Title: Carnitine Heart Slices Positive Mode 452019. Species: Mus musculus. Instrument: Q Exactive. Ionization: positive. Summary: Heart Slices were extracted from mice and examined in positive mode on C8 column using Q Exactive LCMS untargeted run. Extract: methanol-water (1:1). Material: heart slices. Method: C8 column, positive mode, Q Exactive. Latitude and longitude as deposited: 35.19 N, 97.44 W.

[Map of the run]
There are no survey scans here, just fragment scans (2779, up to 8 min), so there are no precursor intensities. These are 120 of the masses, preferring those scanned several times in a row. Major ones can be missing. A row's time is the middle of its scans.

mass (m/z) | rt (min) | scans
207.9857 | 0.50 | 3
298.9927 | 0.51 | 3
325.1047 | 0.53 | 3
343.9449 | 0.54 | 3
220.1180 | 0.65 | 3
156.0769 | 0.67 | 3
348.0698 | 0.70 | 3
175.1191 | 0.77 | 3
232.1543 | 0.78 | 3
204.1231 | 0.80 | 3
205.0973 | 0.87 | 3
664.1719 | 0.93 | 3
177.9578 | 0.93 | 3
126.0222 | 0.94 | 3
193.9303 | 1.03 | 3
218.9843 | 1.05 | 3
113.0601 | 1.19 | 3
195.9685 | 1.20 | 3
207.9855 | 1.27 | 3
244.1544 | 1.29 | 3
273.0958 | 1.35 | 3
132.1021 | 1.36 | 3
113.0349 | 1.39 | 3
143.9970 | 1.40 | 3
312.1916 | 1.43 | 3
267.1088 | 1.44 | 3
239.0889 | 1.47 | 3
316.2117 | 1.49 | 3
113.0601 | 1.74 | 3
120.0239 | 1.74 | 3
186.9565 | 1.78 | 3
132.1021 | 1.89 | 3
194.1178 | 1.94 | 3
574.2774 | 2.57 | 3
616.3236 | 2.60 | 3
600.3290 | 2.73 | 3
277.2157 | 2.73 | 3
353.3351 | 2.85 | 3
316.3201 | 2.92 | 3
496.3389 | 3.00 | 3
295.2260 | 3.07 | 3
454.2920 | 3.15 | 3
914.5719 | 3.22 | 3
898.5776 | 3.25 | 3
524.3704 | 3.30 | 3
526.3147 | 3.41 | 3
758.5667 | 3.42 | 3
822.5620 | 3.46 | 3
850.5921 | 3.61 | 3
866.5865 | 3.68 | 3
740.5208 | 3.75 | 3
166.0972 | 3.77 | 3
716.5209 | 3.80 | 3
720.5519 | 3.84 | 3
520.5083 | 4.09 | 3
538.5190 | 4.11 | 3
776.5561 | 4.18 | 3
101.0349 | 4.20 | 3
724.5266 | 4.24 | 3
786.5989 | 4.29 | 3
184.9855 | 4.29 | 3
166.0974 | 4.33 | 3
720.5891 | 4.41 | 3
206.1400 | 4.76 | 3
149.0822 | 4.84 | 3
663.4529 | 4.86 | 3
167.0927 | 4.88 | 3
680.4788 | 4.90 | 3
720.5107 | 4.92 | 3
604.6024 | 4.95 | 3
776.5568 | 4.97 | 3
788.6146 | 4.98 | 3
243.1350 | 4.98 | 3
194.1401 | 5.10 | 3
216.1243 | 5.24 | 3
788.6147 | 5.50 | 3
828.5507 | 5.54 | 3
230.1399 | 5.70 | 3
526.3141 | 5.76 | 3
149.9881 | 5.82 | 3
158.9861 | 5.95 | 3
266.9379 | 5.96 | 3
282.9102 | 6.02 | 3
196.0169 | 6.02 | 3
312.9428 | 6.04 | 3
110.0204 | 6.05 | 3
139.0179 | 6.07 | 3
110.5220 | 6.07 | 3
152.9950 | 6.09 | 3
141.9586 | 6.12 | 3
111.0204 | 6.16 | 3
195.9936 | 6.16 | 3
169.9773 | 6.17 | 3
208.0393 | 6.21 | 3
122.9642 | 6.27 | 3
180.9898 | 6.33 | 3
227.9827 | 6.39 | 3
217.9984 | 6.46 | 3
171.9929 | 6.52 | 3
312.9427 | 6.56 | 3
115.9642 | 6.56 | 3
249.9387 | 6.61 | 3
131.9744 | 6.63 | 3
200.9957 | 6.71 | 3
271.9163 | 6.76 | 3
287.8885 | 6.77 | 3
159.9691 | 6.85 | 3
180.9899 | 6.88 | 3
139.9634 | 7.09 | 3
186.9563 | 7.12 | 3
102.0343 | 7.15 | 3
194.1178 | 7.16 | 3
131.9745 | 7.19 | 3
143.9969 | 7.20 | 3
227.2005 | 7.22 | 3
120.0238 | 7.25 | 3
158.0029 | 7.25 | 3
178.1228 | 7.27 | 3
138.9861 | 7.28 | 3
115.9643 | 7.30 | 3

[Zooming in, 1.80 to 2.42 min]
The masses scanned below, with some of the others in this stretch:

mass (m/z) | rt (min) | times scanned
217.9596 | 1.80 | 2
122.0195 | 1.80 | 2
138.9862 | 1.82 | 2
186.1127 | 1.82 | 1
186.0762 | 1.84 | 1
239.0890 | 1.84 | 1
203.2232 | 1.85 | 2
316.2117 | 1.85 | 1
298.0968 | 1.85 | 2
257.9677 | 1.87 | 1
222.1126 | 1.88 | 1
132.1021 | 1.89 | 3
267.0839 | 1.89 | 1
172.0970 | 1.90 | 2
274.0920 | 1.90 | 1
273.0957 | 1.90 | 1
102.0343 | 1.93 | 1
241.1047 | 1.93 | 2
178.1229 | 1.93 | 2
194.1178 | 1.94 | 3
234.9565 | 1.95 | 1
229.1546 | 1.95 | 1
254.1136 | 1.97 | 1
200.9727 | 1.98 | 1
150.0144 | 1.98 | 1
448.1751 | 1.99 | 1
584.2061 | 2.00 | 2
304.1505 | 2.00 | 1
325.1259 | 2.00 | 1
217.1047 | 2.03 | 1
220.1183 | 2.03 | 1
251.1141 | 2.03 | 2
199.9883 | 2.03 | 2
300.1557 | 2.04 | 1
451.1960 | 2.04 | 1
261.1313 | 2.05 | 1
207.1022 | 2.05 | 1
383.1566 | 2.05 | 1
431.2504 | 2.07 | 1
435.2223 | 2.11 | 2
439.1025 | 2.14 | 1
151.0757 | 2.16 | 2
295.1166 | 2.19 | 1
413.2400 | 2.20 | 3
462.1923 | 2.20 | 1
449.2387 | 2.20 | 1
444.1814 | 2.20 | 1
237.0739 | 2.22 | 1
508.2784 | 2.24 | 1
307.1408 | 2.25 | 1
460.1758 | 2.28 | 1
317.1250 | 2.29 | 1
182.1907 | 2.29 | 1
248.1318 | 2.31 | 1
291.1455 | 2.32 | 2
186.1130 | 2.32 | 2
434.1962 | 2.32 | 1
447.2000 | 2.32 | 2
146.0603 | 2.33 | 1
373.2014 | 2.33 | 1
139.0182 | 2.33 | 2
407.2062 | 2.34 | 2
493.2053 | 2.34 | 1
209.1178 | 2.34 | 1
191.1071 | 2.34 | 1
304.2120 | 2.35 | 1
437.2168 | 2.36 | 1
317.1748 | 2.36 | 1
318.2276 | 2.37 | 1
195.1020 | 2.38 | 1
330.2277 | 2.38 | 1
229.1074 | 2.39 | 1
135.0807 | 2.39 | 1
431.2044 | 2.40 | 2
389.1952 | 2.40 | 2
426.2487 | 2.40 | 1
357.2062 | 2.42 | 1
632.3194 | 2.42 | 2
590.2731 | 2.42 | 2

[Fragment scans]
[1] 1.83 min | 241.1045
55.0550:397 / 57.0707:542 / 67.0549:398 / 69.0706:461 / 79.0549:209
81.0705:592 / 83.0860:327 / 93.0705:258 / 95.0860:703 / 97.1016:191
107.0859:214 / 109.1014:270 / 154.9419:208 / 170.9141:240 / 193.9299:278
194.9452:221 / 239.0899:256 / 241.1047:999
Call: Low-mass fragments fit 109.1014 C8H13+, 97.1016 C7H13+, 95.0860 C7H11+, 83.0860 C6H11+, 81.0705 C6H9+, 79.0549 C6H7+, 69.0706 C5H9+, 67.0549 C5H7+, 57.0707 C4H9+, 55.0550 C4H7+.

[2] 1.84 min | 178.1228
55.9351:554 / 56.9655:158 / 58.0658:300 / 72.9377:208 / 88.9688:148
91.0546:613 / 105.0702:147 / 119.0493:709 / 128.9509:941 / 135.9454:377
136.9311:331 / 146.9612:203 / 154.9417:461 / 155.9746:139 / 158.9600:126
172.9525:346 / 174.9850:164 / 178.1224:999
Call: Composition C11H16NO+; not identified further. This scan alone may not settle the call. Some main peaks are unassigned, so the spectrum may be mixed.

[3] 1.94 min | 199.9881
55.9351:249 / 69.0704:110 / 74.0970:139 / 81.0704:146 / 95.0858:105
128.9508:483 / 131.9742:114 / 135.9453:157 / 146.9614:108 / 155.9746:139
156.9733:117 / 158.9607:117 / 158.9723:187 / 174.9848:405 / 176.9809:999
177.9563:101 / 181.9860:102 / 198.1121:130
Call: Likely inorganic or metal-containing ion. Confidence 0.80.

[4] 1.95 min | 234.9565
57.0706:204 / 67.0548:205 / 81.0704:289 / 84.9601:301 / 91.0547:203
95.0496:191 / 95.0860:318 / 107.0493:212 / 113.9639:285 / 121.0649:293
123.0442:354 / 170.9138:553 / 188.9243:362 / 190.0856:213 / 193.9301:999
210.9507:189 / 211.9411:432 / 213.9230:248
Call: Likely iron adduct ion: FeC5H8N2O3Cl+. This scan alone may not settle the call. Confidence 0.72.

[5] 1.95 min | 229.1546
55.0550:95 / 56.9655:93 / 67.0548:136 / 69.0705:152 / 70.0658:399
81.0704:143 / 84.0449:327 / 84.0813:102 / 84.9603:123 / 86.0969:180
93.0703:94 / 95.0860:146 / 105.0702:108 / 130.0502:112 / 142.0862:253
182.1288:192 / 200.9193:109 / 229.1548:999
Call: Ion formula probably C11H21N2O3+. This scan alone may not settle the call. Confidence 0.77.
Assigned peaks: 55.0550 C4H7+ (C7H14N2O3 lost); 67.0548 C5H7+ (C6H14N2O3 lost); 69.0705 C5H9+ (C6H12N2O3 lost); 70.0658 C4H8N+ (C7H13NO3 lost); 81.0704 C6H9+ (C5H12N2O3 lost); 84.0449 C4H6NO+ (C7H15NO2 lost); 84.0813 C5H10N+ (C6H11NO3 lost); 86.0969 C5H12N+ (C6H9NO3 lost); 93.0703 C7H9+ (C4H12N2O3 lost); 95.0860 C7H11+ (C4H10N2O3 lost); 105.0702 C8H9+; 130.0502 C5H8NO3+ (C6H13N lost); 142.0862 C7H12NO2+ (C4H9NO lost); 229.1548 precursor

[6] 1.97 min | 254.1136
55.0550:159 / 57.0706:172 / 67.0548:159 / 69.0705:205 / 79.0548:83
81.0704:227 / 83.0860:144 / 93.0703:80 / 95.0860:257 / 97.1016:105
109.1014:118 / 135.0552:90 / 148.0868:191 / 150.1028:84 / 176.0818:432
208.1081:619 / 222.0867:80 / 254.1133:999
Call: Mass differences fit CH2O2 to 208.1081. Formula candidates: C11H16N3O4+, score 0.80. If right, neutral C11H15N3O4, [M+H]+. Under C11H16N3O4+: fragments: 208.1081 C10H14N3O2+, 176.0818 C9H10N3O+, 150.1028 C8H12N3+, 148.0868 C8H10N3+, 135.0552 C7H7N2O+, 109.1014 C8H13+, 97.1016 C7H13+, 95.0860 C7H11+, 93.0703 C7H9+, 83.0860 C6H11+, 81.0704 C6H9+, 79.0548 C6H7+, 69.0705 C5H9+, 67.0548 C5H7+, 57.0706 C4H9+, 55.0550 C4H7+.

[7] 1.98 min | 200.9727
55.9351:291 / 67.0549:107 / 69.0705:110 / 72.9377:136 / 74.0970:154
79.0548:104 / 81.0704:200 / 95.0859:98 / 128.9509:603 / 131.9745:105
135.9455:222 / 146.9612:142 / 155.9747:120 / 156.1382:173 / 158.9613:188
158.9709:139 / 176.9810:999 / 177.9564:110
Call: Likely inorganic or metal-containing ion. Confidence 0.80.

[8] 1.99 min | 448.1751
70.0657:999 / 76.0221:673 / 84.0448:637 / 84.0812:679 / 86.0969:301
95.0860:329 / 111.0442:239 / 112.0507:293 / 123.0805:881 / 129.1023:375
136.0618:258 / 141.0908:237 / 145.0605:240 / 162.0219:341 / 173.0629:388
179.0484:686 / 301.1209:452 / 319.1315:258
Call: Ion formula probably C18H30N3O8S+. Confidence 0.53.
Assigned peaks: 70.0657 C4H8N+; 76.0221 C2H6NS+; 84.0448 C4H6NO+; 84.0812 C5H10N+; 86.0969 C5H12N+; 95.0860 C7H11+; 111.0442 C6H7O2+; 112.0507 C4H6N3O+; 123.0805 C8H11O+; 129.1023 C6H13N2O+; 141.0908 C8H13O2+; 145.0605 C5H9N2O3+; 162.0219 C5H8NO3S+; 173.0629 C8H13O2S+; 179.0484 C5H11N2O3S+

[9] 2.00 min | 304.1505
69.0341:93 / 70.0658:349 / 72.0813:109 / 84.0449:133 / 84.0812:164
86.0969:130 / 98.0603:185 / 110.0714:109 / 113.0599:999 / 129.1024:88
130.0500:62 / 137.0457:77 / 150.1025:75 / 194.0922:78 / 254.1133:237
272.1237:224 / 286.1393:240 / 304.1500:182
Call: Formula candidates: C12H22N3O6+, score 0.79. If right, neutral C12H21N3O6, [M+H]+. Under C12H22N3O6+: assigned ions: 286.1393 C12H20N3O5+, 272.1237 C11H18N3O5+, 254.1133 C11H16N3O4+, 194.0922 C9H12N3O2+, 150.1025 C8H12N3+, 137.0457 C4H9O5+, 130.0500 C5H8NO3+, 129.1024 C6H13N2O+, 113.0599 C6H9O2+, 110.0714 C5H8N3+, 98.0603 C5H8NO+, 86.0969 C5H12N+, 84.0812 C5H10N+, 84.0449 C4H6NO+, 72.0813 C4H10N+, 70.0658 C4H8N+, 69.0341 C4H5O+.

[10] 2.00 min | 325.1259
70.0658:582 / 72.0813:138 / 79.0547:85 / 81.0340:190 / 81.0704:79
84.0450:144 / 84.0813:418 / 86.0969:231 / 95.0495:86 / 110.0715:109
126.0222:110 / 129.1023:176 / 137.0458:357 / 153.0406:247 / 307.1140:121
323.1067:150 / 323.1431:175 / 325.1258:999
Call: Low-mass fragments fit 110.0715 C5H8N3+, 95.0495 C6H7O+, 86.0969 C5H12N+, 84.0813 C5H10N+, 84.0450 C4H6NO+, 81.0704 C6H9+, 81.0340 C5H5O+, 79.0547 C6H7+, 72.0813 C4H10N+, 70.0658 C4H8N+. Formula candidates: C12H17N6O5+, score 0.10.

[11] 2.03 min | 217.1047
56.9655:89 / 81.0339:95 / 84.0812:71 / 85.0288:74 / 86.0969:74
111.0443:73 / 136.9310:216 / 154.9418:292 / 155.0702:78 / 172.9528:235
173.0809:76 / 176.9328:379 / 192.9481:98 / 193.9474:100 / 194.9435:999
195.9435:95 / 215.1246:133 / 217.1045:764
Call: Ion formula probably C8H18NaO5+. The call may need more than this one scan. Some main peaks are unassigned, so the spectrum may be mixed.

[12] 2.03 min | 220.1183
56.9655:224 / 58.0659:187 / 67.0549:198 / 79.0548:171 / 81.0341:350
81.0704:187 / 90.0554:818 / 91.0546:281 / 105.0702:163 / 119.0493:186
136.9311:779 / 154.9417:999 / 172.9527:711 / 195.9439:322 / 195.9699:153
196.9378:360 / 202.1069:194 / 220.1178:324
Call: Composition C9H18NO5+; not identified further.

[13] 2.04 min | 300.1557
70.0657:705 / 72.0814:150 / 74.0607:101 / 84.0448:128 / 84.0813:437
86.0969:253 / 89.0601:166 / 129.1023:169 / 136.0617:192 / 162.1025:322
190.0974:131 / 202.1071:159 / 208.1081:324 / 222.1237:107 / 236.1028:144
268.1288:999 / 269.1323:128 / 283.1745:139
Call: Low-mass fragments fit 162.1025 C9H12N3+, 89.0601 C4H9O2+, 86.0969 C5H12N+, 84.0813 C5H10N+, 84.0448 C4H6NO+, 74.0607 C3H8NO+, 72.0814 C4H10N+, 70.0657 C4H8N+.

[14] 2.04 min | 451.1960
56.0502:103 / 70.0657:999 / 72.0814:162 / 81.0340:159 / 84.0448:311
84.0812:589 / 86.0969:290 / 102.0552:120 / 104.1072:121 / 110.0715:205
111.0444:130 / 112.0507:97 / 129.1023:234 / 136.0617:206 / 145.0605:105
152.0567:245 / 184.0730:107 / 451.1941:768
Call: Low-mass fragments fit 145.0605 C5H9N2O3+, 112.0507 C4H6N3O+, 111.0444 C6H7O2+, 110.0715 C5H8N3+, 104.1072 C5H14NO+, 102.0552 C4H8NO2+, 86.0969 C5H12N+, 84.0812 C5H10N+, 84.0448 C4H6NO+, 81.0340 C5H5O+, 72.0814 C4H10N+, 70.0657 C4H8N+, 56.0502 C3H6N+.

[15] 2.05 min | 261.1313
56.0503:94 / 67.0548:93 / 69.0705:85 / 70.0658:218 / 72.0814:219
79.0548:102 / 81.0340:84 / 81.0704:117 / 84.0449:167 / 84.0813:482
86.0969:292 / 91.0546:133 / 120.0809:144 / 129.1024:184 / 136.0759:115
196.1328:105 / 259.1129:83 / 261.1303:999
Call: Low-mass fragments fit 120.0809 C8H10N+, 91.0546 C7H7+, 86.0969 C5H12N+, 84.0813 C5H10N+, 84.0449 C4H6NO+, 81.0704 C6H9+, 81.0340 C5H5O+, 79.0548 C6H7+, 72.0814 C4H10N+, 70.0658 C4H8N+, 69.0705 C5H9+, 67.0548 C5H7+, 56.0503 C3H6N+.

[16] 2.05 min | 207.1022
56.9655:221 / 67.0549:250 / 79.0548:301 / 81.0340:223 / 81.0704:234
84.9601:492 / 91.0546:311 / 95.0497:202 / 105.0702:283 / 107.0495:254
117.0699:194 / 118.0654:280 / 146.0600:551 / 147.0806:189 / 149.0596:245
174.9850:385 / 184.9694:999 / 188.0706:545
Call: Low-mass fragments fit 117.0699 C9H9+, 107.0495 C7H7O+, 105.0702 C8H9+, 95.0497 C6H7O+, 91.0546 C7H7+, 81.0704 C6H9+, 81.0340 C5H5O+, 79.0548 C6H7+, 67.0549 C5H7+.

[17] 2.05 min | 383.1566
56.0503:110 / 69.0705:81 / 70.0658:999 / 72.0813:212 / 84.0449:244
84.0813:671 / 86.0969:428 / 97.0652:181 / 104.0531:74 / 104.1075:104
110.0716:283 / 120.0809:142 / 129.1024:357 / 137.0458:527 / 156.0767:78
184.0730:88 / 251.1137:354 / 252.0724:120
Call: Ion formula probably C19H24N2NaO5+. This ion alone may not settle the call. Confidence 0.52.
Assigned peaks: 56.0503 C3H6N+; 69.0705 C5H9+; 70.0658 C4H8N+; 72.0813 C4H10N+; 84.0449 C4H6NO+; 84.0813 C5H10N+; 86.0969 C5H12N+; 97.0652 C6H9O+; 104.1075 C5H14NO+; 120.0809 C8H10N+; 129.1024 C6H13N2O+; 137.0458 C4H9O5+; 252.0724 C9H13N2NaO5+•

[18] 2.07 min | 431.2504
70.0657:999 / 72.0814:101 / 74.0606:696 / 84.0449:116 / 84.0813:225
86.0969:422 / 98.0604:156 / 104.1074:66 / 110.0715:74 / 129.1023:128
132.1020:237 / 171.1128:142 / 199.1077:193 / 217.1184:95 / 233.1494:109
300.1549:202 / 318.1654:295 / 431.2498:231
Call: Ion C19H35N4O7+, likely [M+H]+ of C19H34N4O7; structure open. Confidence 0.89.
Possible structures for C19H34N4O7 [M+H]+ (probability): 0.07 CCC(C)C(NC(=O)C(NC(=O)C1CCCN1C(=O)C(N)C(C)O)C(C)O)C(=O)O (in silico); 0.06 CC(C)CC(NC(=O)C(NC(=O)C1CCCN1C(=O)C(N)C(C)O)C(C)O)C(=O)O (in silico); 0.87 not listed
Assigned peaks: 70.0657 C4H8N+; 72.0814 C4H10N+; 74.0606 C3H8NO+; 84.0449 C4H6NO+; 84.0813 C5H10N+; 86.0969 C5H12N+; 98.0604 C5H8NO+; 104.1074 C5H14NO+; 110.0715 C5H8N3+; 129.1023 C6H13N2O+; 132.1020 C6H14NO2+; 171.1128 C8H15N2O2+; 199.1077 C9H15N2O3+; 217.1184 C9H17N2O4+; 233.1494 C10H21N2O4+ (C9H14N2O3 lost); 300.1549 C13H22N3O5+ (C6H13NO2 lost); 318.1654 C13H24N3O6+ (C6H11NO lost); 431.2498 precursor

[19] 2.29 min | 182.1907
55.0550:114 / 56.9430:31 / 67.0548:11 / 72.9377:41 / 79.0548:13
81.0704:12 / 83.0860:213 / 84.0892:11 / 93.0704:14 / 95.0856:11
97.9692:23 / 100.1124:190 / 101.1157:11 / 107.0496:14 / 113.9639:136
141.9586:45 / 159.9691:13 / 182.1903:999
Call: Composition C12H24N+; not identified further. Confidence 1.00. Class: Organonitrogen compounds.
Assigned peaks: 55.0550 C4H7+ (C8H17N lost); 67.0548 C5H7+ (C7H17N lost); 79.0548 C6H7+; 81.0704 C6H9+ (C6H15N lost); 83.0860 C6H11+ (C6H13N lost); 93.0704 C7H9+; 95.0856 C7H11+ (C5H13N lost); 100.1124 C6H14N+ (C6H10 lost); 182.1903 precursor

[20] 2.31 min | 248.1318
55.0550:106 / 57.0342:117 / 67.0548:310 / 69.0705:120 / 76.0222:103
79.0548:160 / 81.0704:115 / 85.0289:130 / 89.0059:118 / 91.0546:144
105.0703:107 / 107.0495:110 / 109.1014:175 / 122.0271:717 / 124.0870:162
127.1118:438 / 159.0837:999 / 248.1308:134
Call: Ion C11H22NO3S+, likely [M+H]+ of C11H21NO3S; structure open. Confidence 0.93. Class: Carboxylic acids and derivatives.
Possible structures for C11H21NO3S [M+H]+ (probability): 0.16 CCCCCC(=O)CCSCC(N)C(=O)O (in silico); 0.84 not listed
Assigned peaks: 55.0550 C4H7+ (C7H15NO3S lost); 57.0342 C3H5O+ (C8H17NO2S lost); 67.0548 C5H7+ (C6H15NO3S lost); 69.0705 C5H9+ (C6H13NO3S lost); 76.0222 C2H6NS+ (C9H16O3 lost); 79.0548 C6H7+; 81.0704 C6H9+ (C5H13NO3S lost); 85.0289 C4H5O2+ (C7H17NOS lost); 89.0059 C3H5OS+ (C8H17NO2 lost); 91.0546 C7H7+; 105.0703 C8H9+; 107.0495 C7H7O+; 109.1014 C8H13+ (C3H9NO3S lost); 122.0271 C3H8NO2S+ (C8H14O lost); 127.1118 C8H15O+ (C3H7NO2S lost); 159.0837 C8H15OS+ (C3H7NO2 lost); 248.1308 precursor

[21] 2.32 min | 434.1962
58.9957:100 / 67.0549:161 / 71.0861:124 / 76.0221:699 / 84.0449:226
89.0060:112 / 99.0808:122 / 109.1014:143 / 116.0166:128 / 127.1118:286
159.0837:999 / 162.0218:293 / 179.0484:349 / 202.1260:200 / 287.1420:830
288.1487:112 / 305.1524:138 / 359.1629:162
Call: Ion C18H32N3O7S+, likely [M+H]+ of C18H31N3O7S; structure open. Confidence 0.97. Class: Carboxylic acids and derivatives.
Possible structures for C18H31N3O7S [M+H]+ (probability): 0.21 CCCCCC(=O)CCSCC(NC(=O)CCC(N)C(=O)O)C(=O)NCC(=O)O (in silico); 0.79 not listed
Assigned peaks: 58.9957 C2H3S+; 67.0549 C5H7+; 71.0861 C5H11+; 76.0221 C2H6NS+; 84.0449 C4H6NO+; 89.0060 C3H5OS+; 99.0808 C6H11O+; 109.1014 C8H13+; 116.0166 C4H6NOS+; 127.1118 C8H15O+; 159.0837 C8H15OS+; 179.0484 C5H11N2O3S+; 202.1260 C10H20NOS+; 287.1420 C13H23N2O3S+ (C5H9NO4 lost); 288.1487 C16H20N2O3+•; 305.1524 C13H25N2O4S+ (C5H7NO3 lost); 359.1629 C16H27N2O5S+ (C2H5NO2 lost)

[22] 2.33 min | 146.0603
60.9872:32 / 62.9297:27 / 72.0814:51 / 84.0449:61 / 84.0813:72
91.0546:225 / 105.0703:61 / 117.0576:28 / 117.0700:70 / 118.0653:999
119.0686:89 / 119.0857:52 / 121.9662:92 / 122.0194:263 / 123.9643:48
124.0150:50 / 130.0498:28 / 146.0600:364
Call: Composition C9H8NO+; not identified further. Confidence 1.00. Class: Indoles and derivatives.
Assigned peaks: 91.0546 C7H7+ (C2HNO lost); 118.0653 C8H8N+ (CO lost); 146.0600 precursor

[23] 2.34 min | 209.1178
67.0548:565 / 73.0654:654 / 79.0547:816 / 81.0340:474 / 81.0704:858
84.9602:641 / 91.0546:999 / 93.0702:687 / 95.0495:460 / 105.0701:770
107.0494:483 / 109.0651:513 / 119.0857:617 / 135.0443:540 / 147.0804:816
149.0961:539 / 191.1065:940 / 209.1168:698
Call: Composition C12H17O3+; not identified further. Confidence 0.91.
Assigned peaks: 67.0548 C5H7+ (C7H10O3 lost); 73.0654 C4H9O+ (C8H8O2 lost); 79.0547 C6H7+ (C6H10O3 lost); 81.0340 C5H5O+ (C7H12O2 lost); 81.0704 C6H9+ (C6H8O3 lost); 91.0546 C7H7+ (C5H10O3 lost); 93.0702 C7H9+ (C5H8O3 lost); 95.0495 C6H7O+ (C6H10O2 lost); 105.0701 C8H9+ (C4H8O3 lost); 107.0494 C7H7O+ (C5H10O2 lost); 109.0651 C7H9O+ (C5H8O2 lost); 119.0857 C9H11+ (C3H6O3 lost); 135.0443 C8H7O2+ (C4H10O lost); 147.0804 C10H11O+ (C2H6O2 lost); 149.0961 C10H13O+ (C2H4O2 lost); 191.1065 C12H15O2+ (H2O lost); 209.1168 precursor

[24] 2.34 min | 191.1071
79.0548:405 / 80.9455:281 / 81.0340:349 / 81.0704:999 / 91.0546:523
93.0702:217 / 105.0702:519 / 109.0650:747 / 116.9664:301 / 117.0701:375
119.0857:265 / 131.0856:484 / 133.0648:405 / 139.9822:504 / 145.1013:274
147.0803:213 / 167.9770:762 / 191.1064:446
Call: Composition C12H15O2+; not identified further. Confidence 0.92.
Possible structures for C12H14O2 [M+H]+ (probability): 0.19 Ligustilide, CCCC=C1OC(=O)C2=C1CCC=C2; 0.81 not listed
Assigned peaks: 79.0548 C6H7+ (C6H8O2 lost); 81.0340 C5H5O+ (C7H10O lost); 81.0704 C6H9+ (C6H6O2 lost); 91.0546 C7H7+ (C5H8O2 lost); 93.0702 C7H9+ (C5H6O2 lost); 105.0702 C8H9+ (C4H6O2 lost); 109.0650 C7H9O+ (C5H6O lost); 117.0701 C9H9+ (C3H6O2 lost); 119.0857 C9H11+ (C3H4O2 lost); 131.0856 C10H11+ (C2H4O2 lost); 133.0648 C9H9O+ (C3H6O lost); 145.1013 C11H13+ (CH2O2 lost); 147.0803 C10H11O+ (C2H4O lost); 191.1064 precursor

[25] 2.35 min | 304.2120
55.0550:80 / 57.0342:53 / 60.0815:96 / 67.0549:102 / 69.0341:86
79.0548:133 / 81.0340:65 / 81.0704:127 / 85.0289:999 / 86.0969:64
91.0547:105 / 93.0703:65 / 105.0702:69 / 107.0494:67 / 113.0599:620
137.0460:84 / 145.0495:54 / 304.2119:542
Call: CAR 8:0;O, C15H29NO5, [M+H]+; acylcarnitine by its class-specific fragments.
Assigned peaks: 55.0550 C4H7+; 57.0342 C3H5O+; 60.0815 C3H10N+; 67.0549 C5H7+; 69.0341 C4H5O+; 79.0548 C6H7+; 81.0340 C5H5O+; 81.0704 C6H9+; 85.0289 C4H5O2+; 86.0969 C5H12N+; 91.0547 C7H7+; 93.0703 C7H9+; 105.0702 C8H9+; 107.0494 C7H7O+; 113.0599 C6H9O2+ (C9H21NO3 lost); 145.0495 C6H9O4+ (C9H21NO lost); 304.2119 precursor

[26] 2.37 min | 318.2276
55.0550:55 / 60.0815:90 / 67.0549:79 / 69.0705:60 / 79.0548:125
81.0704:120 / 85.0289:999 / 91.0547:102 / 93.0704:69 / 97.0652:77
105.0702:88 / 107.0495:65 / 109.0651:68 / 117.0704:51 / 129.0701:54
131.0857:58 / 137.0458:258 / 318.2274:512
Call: acylcarnitine; CAR 9:0;O; C16H31NO5; [M+H]+.
Assigned peaks: 55.0550 C4H7+; 60.0815 C3H10N+; 67.0549 C5H7+; 69.0705 C5H9+; 79.0548 C6H7+; 81.0704 C6H9+; 85.0289 C4H5O2+; 91.0547 C7H7+; 93.0704 C7H9+; 97.0652 C6H9O+; 105.0702 C8H9+; 107.0495 C7H7O+; 109.0651 C7H9O+; 117.0704 C9H9+; 129.0701 C10H9+; 131.0857 C10H11+; 137.0458 C4H9O5+ (C12H23N lost); 318.2274 precursor

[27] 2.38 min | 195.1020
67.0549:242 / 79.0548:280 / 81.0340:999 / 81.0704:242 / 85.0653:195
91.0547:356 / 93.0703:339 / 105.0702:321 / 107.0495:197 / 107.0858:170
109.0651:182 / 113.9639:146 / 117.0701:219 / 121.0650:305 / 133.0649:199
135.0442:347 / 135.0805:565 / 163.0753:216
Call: Composition C11H15O3+; not identified further. Confidence 0.92.
Assigned peaks: 67.0549 C5H7+ (C6H8O3 lost); 79.0548 C6H7+ (C5H8O3 lost); 81.0340 C5H5O+ (C6H10O2 lost); 81.0704 C6H9+ (C5H6O3 lost); 85.0653 C5H9O+ (C6H6O2 lost); 91.0547 C7H7+ (C4H8O3 lost); 93.0703 C7H9+ (C4H6O3 lost); 105.0702 C8H9+ (C3H6O3 lost); 107.0495 C7H7O+ (C4H8O2 lost); 107.0858 C8H11+ (C3H4O3 lost); 109.0651 C7H9O+ (C4H6O2 lost); 117.0701 C9H9+ (C2H6O3 lost); 121.0650 C8H9O+ (C3H6O2 lost); 133.0649 C9H9O+ (C2H6O2 lost); 135.0442 C8H7O2+ (C3H8O lost); 135.0805 C9H11O+ (C2H4O2 lost); 163.0753 C10H11O2+ (CH4O lost)

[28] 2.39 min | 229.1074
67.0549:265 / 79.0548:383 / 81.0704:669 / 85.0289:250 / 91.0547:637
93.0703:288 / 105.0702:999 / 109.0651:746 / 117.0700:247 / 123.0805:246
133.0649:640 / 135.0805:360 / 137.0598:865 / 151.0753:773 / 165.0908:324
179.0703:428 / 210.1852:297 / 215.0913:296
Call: Ion C11H17O5+, likely [M+H]+ of C11H16O5; structure open. Confidence 0.91.
Assigned peaks: 67.0549 C5H7+ (C6H10O5 lost); 79.0548 C6H7+ (C5H10O5 lost); 81.0704 C6H9+ (C5H8O5 lost); 85.0289 C4H5O2+ (C7H12O3 lost); 91.0547 C7H7+ (C4H10O5 lost); 93.0703 C7H9+ (C4H8O5 lost); 105.0702 C8H9+ (C3H8O5 lost); 109.0651 C7H9O+ (C4H8O4 lost); 117.0700 C9H9+; 123.0805 C8H11O+ (C3H6O4 lost); 133.0649 C9H9O+; 135.0805 C9H11O+ (C2H6O4 lost); 137.0598 C8H9O2+ (C3H8O3 lost); 151.0753 C9H11O2+ (C2H6O3 lost); 165.0908 C10H13O2+ (CH2O2 + H2O lost); 179.0703 C10H11O3+; 215.0913 C10H15O5+ (CH2 lost)

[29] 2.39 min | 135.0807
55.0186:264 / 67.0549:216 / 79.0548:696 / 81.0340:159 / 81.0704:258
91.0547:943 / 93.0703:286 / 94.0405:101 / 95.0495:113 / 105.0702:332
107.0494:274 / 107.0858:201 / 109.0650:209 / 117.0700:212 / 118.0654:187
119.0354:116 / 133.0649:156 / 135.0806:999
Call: Composition C9H11O+; not identified further. Confidence 0.99.
Assigned peaks: 55.0186 C3H3O+ (C6H8 lost); 67.0549 C5H7+ (C4H4O lost); 79.0548 C6H7+ (C3H4O lost); 81.0340 C5H5O+ (C4H6 lost); 81.0704 C6H9+ (C3H2O lost); 91.0547 C7H7+ (C2H4O lost); 93.0703 C7H9+ (C2H2O lost); 95.0495 C6H7O+ (C3H4 lost); 105.0702 C8H9+ (CH2O lost); 107.0494 C7H7O+ (C2H4 lost); 107.0858 C8H11+ (CO lost); 109.0650 C7H9O+ (C2H2 lost); 117.0700 C9H9+ (H2O lost); 135.0806 precursor

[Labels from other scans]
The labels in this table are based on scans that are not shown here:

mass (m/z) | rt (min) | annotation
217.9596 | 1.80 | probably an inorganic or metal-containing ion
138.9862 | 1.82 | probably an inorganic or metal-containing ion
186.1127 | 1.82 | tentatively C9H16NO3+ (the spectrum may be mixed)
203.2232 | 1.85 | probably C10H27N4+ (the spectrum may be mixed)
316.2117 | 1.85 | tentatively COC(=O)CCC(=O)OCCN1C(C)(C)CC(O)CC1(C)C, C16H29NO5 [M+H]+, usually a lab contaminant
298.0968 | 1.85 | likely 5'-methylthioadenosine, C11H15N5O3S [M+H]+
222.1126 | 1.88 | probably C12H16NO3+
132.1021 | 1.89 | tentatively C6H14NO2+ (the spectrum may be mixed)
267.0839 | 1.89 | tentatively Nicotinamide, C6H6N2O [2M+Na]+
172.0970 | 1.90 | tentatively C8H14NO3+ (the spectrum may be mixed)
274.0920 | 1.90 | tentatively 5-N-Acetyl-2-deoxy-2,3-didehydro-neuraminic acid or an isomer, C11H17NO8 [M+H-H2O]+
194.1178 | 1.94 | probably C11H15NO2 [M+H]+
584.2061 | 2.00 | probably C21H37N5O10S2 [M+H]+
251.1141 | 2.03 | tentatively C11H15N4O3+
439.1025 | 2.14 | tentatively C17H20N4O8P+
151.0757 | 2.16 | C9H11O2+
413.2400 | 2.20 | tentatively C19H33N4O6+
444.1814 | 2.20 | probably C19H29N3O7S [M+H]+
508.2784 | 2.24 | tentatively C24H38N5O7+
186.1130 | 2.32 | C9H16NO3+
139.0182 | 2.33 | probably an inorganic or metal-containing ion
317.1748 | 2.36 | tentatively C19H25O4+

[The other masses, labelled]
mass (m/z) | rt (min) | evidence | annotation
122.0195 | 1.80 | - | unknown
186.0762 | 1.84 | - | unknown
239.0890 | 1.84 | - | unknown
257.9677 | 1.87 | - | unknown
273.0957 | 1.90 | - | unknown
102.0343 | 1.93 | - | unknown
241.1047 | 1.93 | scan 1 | unknown
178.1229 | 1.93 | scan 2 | probably C11H16NO+ (the spectrum may be mixed)
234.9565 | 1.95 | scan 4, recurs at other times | probably an iron adduct ion (perhaps background, or a peak's tail)
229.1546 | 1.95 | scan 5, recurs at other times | tentatively C11H21N2O3+ (perhaps background, or a peak's tail)
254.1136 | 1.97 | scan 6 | unknown
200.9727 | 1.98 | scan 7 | probably an inorganic or metal-containing ion
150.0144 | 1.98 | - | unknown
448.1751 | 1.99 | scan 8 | tentatively C18H30N3O8S+
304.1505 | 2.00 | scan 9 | unknown
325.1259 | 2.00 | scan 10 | unknown
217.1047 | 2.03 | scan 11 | tentatively C8H18NaO5+ (the spectrum may be mixed)
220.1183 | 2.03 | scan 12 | probably C9H18NO5+
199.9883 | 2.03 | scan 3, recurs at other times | probably an inorganic or metal-containing ion (perhaps background, or a peak's tail)
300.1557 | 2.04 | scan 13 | unknown
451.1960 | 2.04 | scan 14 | unknown
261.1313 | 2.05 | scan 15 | unknown
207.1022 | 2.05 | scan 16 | unknown
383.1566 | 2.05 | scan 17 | tentatively C19H24N2NaO5+
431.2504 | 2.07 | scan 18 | probably C19H34N4O7 [M+H]+
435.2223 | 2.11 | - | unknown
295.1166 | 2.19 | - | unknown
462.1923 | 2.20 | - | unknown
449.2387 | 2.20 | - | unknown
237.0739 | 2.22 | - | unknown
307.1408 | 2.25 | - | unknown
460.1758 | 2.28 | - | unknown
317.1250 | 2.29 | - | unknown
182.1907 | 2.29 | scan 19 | C12H24N+
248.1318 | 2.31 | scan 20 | probably C11H21NO3S [M+H]+
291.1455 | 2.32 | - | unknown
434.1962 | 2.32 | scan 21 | probably C18H31N3O7S [M+H]+
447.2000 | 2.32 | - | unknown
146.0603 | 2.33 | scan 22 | C9H8NO+
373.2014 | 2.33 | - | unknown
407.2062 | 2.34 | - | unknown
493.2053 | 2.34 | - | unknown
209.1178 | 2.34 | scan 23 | C12H17O3+
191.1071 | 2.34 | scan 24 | C12H15O2+
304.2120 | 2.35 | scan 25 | CAR 8:0;O, C15H29NO5 [M+H]+
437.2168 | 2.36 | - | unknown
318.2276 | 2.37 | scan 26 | CAR 9:0;O, C16H31NO5 [M+H]+
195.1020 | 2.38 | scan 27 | C11H15O3+
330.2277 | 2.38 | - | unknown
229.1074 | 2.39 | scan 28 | probably C11H16O5 [M+H]+
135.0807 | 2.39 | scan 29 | C9H11O+
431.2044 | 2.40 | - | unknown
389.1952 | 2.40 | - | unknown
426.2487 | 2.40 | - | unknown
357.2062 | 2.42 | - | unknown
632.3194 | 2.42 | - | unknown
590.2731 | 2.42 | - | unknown